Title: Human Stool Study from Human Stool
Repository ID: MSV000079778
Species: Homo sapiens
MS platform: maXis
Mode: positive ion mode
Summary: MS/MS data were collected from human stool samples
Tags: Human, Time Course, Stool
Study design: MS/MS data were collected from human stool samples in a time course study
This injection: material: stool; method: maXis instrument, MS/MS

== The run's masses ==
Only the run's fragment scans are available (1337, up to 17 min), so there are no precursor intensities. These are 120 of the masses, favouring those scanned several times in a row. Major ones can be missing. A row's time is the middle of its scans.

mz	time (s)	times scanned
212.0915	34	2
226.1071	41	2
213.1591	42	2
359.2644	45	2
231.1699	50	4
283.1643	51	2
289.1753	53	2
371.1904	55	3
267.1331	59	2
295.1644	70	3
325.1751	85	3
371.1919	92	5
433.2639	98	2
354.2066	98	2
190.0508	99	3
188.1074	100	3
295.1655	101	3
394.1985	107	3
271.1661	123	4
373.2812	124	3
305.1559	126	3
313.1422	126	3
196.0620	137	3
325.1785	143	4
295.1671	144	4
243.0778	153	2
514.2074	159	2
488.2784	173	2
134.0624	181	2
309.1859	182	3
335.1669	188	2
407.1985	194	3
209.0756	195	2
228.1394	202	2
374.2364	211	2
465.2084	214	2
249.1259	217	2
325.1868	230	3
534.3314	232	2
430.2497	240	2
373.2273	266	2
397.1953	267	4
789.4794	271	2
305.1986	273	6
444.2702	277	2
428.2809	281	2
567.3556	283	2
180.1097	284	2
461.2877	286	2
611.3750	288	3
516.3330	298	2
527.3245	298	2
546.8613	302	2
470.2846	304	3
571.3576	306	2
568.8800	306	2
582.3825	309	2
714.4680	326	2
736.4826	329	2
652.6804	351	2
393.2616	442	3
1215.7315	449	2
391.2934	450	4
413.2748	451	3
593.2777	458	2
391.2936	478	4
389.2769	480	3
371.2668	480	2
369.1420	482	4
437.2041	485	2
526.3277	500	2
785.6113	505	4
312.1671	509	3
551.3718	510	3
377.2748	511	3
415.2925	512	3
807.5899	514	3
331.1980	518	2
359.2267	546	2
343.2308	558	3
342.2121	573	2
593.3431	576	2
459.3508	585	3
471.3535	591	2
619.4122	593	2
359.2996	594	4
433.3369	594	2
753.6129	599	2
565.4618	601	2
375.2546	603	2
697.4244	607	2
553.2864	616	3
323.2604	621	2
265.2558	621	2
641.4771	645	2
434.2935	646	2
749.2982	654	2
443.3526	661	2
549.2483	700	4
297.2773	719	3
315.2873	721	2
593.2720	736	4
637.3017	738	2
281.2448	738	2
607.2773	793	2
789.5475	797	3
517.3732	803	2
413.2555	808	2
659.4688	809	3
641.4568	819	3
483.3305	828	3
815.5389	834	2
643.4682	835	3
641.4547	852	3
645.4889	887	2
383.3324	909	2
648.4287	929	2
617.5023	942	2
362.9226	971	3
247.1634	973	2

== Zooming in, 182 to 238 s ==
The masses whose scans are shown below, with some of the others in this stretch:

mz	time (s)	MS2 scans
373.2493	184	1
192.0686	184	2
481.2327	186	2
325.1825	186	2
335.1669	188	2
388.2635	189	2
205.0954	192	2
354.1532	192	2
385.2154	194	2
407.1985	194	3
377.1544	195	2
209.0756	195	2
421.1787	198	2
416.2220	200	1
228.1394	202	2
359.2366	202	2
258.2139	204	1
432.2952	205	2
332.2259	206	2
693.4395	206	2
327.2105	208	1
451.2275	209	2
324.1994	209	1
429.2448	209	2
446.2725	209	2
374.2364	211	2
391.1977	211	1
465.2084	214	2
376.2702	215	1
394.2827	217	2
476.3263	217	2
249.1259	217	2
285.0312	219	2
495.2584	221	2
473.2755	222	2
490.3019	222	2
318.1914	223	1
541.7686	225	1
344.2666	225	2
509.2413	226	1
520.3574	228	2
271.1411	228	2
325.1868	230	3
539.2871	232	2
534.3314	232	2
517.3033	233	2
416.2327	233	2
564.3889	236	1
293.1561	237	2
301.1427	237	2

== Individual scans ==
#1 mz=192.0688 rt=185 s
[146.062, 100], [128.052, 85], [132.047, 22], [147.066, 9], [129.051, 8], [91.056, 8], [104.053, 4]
[M+H]+ of C7H13NO3S; best candidate, uncertain: N-acetyl-dl-methionine, CSCCC(NC(C)=O)C(=O)O. (p = 0.51). Class: Carboxylic acids and derivatives.
Chance of each structure for C7H13NO3S [M+H]+: 0.51 N-acetyl-dl-methionine, CSCCC(NC(C)=O)C(=O)O | 0.05 CC(=O)CNC(CCS)C(=O)O | 0.44 none of these
Peak assignments: 91.056 C4H11S+ (loss of C3H3NO3) | 104.053 C4H10NS+ (loss of C3H4O3) | 128.052 C6H10NS+ (loss of CH2O2 + H2O) | 132.047 C5H10NOS+ (loss of C2H4O2) | 146.062 C6H12NOS+ (loss of CH2O2)

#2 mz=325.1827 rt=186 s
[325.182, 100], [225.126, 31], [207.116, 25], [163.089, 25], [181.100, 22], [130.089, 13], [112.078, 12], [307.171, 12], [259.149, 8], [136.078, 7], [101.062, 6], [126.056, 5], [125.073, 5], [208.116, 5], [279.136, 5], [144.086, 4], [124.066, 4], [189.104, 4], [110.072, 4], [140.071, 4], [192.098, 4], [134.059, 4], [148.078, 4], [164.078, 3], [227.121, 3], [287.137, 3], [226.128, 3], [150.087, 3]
Losses from the precursor: H2O to 307.171.

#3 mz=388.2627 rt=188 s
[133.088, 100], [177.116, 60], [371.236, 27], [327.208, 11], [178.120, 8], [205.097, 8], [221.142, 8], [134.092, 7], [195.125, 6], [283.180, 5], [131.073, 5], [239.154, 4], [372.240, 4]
Ranked ion formulas (unconfirmed): C22H34N3O3+, score 0.17. Losses from the precursor: NH3 to 371.236.

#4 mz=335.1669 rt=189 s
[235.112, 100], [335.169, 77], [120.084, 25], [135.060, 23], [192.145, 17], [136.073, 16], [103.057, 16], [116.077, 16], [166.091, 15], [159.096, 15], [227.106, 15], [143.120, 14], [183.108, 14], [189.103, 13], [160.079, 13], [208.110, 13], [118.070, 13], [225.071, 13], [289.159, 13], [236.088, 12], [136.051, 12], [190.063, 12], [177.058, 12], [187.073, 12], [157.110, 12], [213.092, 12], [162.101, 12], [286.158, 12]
Fragments with one fitting formula: 143.120 C7H15N2O+.

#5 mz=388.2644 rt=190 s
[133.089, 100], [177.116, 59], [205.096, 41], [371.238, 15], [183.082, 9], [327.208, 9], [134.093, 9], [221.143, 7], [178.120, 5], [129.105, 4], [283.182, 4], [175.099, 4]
Ranked ion formulas (unconfirmed): C19H38N3O3S+, score 0.28. Losses from the precursor: NH3 to 371.238.

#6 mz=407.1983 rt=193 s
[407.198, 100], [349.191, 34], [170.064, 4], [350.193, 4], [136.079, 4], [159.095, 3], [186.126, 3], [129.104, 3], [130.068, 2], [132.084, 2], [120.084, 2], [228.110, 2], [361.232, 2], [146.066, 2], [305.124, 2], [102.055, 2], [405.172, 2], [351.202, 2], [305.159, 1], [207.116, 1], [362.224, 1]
Ranked ion formulas (unconfirmed): C21H31N2O4S+, score 0.09.

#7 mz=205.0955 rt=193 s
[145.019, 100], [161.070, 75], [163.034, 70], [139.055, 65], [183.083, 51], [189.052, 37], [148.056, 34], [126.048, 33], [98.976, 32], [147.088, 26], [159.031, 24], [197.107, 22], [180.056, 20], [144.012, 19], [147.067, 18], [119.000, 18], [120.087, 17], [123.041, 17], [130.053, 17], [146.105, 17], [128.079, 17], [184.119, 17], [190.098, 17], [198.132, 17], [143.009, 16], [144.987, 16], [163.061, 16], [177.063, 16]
Losses from the precursor: C2H4 to 177.063.

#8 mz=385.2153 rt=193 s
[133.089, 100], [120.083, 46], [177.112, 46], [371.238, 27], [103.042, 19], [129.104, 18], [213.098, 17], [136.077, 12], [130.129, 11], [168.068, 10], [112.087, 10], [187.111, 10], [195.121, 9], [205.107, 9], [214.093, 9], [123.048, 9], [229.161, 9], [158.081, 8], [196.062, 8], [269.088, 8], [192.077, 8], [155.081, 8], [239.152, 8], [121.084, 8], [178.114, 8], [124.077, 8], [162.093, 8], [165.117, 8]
Ranked ion formulas (unconfirmed): C19H33N2O4S+, score 0.11.

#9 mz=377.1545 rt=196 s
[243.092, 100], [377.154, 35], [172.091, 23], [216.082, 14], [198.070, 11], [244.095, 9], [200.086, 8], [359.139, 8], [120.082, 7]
Ranked ion formulas (unconfirmed): C19H25N2O4S+, score 0.09.

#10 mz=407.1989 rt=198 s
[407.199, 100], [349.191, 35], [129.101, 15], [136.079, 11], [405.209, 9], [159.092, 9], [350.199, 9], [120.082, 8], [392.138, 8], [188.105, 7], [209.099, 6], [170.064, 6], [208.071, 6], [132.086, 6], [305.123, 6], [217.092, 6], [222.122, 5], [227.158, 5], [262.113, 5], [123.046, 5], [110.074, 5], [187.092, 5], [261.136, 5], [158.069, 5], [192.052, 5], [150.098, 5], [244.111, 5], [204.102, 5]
Ranked ion formulas (unconfirmed): C21H31N2O4S+, score 0.11.

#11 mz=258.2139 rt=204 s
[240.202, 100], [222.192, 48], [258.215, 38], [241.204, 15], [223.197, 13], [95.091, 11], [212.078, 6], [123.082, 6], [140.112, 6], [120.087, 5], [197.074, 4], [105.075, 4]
Losses from the precursor: H2O to 240.202, 2 H2O to 222.192.

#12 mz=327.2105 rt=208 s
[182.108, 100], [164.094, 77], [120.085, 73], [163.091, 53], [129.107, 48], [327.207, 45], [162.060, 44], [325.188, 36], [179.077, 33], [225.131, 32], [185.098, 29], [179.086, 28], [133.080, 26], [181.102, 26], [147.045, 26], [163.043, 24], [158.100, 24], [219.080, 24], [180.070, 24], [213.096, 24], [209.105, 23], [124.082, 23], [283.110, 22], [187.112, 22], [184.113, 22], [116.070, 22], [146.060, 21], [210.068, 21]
Ranked ion formulas (unconfirmed): C17H31N2O2S+, score 0.10. Fragments with one fitting formula: 116.070 C5H10NO2+.

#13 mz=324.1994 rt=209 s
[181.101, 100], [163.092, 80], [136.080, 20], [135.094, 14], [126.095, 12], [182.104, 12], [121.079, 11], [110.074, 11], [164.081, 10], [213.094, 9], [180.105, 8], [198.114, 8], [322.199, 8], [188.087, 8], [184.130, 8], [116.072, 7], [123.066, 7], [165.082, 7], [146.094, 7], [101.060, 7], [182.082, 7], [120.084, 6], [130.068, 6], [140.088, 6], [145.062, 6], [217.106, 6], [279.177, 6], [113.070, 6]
Best ion formula, uncertain: C21H26NO2+. A better scan would help confirm this. Some main peaks are unassigned, so the spectrum may be mixed.

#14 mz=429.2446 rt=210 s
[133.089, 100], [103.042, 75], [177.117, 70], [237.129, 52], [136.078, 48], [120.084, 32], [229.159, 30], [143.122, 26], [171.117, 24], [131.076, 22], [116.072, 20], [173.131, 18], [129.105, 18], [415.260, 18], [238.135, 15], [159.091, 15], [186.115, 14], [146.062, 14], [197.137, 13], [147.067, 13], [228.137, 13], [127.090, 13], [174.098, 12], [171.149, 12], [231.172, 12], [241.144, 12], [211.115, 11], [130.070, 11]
Fragments with one fitting formula: 116.072 C5H10NO2+.

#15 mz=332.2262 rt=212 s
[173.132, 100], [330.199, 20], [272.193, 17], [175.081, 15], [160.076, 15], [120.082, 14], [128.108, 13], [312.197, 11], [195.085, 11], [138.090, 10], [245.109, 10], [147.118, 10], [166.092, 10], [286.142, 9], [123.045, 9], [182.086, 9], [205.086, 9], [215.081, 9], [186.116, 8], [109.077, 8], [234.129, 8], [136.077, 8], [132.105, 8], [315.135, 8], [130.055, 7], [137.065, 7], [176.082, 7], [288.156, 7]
Ranked ion formulas (unconfirmed): C17H34NO3S+, score 0.20. Fragments with one fitting formula: 109.077 C6H9N2+.

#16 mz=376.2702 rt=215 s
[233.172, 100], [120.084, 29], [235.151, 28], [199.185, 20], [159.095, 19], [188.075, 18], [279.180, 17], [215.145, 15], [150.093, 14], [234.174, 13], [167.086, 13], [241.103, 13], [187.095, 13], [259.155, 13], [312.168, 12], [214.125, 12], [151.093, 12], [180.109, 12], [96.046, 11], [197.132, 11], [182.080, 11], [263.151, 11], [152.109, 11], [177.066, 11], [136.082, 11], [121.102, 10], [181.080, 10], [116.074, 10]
Fragments with one fitting formula: 121.102 C9H13+, 96.046 C5H6NO+.

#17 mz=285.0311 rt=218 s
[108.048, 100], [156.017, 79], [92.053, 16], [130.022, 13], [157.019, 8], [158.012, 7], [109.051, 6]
Ranked ion formulas (unconfirmed): C7H14N2O6PS+, score 0.08.

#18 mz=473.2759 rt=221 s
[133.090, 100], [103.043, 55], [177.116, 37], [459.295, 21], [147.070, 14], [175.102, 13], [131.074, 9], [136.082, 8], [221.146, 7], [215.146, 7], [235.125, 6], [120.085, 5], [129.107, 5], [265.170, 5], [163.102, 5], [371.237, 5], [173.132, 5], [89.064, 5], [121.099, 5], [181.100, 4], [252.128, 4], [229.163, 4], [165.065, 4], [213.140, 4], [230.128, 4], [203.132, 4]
Best ion formula, uncertain: C21H45O9S+. The call may need more than this one scan. Some main peaks are unassigned, so the spectrum may be mixed.

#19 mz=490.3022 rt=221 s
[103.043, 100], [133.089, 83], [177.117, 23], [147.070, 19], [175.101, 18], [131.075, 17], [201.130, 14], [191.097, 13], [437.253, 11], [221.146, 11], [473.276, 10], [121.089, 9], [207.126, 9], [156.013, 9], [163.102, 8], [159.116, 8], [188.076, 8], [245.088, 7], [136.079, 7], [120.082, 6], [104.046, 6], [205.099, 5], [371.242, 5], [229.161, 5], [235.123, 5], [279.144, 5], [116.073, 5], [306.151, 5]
Ranked ion formulas (unconfirmed): C28H44NO4S+, score 0.10.

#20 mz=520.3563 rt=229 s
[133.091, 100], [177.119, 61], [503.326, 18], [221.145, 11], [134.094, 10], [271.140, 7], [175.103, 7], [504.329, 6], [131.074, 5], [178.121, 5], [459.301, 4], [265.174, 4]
Ranked ion formulas (unconfirmed): C29H50N3O3S+, score 0.35.

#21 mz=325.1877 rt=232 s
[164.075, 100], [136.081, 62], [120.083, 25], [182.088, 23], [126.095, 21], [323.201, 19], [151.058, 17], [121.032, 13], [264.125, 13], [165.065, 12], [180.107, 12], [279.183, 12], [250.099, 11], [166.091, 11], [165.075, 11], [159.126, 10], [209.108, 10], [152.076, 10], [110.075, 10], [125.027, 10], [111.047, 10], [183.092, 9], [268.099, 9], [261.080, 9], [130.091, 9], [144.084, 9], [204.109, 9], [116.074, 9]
Losses from the precursor: CH2O2 to 279.183.

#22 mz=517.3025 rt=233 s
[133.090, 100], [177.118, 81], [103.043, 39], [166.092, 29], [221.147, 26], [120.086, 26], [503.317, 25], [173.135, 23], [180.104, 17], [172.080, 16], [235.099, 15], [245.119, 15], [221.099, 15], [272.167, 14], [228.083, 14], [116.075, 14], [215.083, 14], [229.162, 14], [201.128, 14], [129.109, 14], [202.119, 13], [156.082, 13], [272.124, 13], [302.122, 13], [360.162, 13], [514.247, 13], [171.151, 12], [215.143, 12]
Best ion formula, uncertain: C23H49O10S+. The call may need more than this one scan. Some main peaks are unassigned, so the spectrum may be mixed.

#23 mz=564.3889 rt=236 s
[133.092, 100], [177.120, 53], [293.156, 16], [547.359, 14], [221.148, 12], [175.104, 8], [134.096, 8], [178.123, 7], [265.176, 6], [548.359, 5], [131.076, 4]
Ranked ion formulas (unconfirmed): C28H58N3O4S2+, score 0.08. Losses from the precursor: NH3 to 547.359.

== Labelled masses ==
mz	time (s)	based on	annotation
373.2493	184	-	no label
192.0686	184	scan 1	tentatively N-acetyl-dl-methionine, C7H13NO3S [M+H]+
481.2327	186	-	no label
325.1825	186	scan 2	no label
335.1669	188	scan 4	no label
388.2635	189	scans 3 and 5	no label
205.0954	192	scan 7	no label
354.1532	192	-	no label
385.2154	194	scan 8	no label
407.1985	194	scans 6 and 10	no label
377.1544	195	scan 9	no label
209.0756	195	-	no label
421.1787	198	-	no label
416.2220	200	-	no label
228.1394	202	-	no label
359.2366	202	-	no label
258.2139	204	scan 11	no label
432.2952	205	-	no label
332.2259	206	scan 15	no label
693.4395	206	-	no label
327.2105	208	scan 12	no label
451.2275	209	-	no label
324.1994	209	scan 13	tentatively C21H26NO2+ (the spectrum may be mixed)
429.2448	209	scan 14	no label
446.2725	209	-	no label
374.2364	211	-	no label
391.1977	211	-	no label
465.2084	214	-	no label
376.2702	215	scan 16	no label
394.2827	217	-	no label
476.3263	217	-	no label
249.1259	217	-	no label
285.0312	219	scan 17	no label
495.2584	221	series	likely a PEG-type polymer or detergent, one of a series with steps of C2H4O
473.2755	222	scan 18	tentatively C21H45O9S+ (the spectrum may be mixed)
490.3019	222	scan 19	no label
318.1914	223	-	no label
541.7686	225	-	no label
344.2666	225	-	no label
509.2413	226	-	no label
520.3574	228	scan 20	no label
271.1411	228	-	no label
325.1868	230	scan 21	no label
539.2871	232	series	likely a PEG-type polymer or detergent, one of a series with steps of C2H4O
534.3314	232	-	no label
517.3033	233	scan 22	tentatively C23H49O10S+ (the spectrum may be mixed)
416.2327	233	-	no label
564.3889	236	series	likely a PEG-type polymer or detergent, one of a series with steps of C2H4O
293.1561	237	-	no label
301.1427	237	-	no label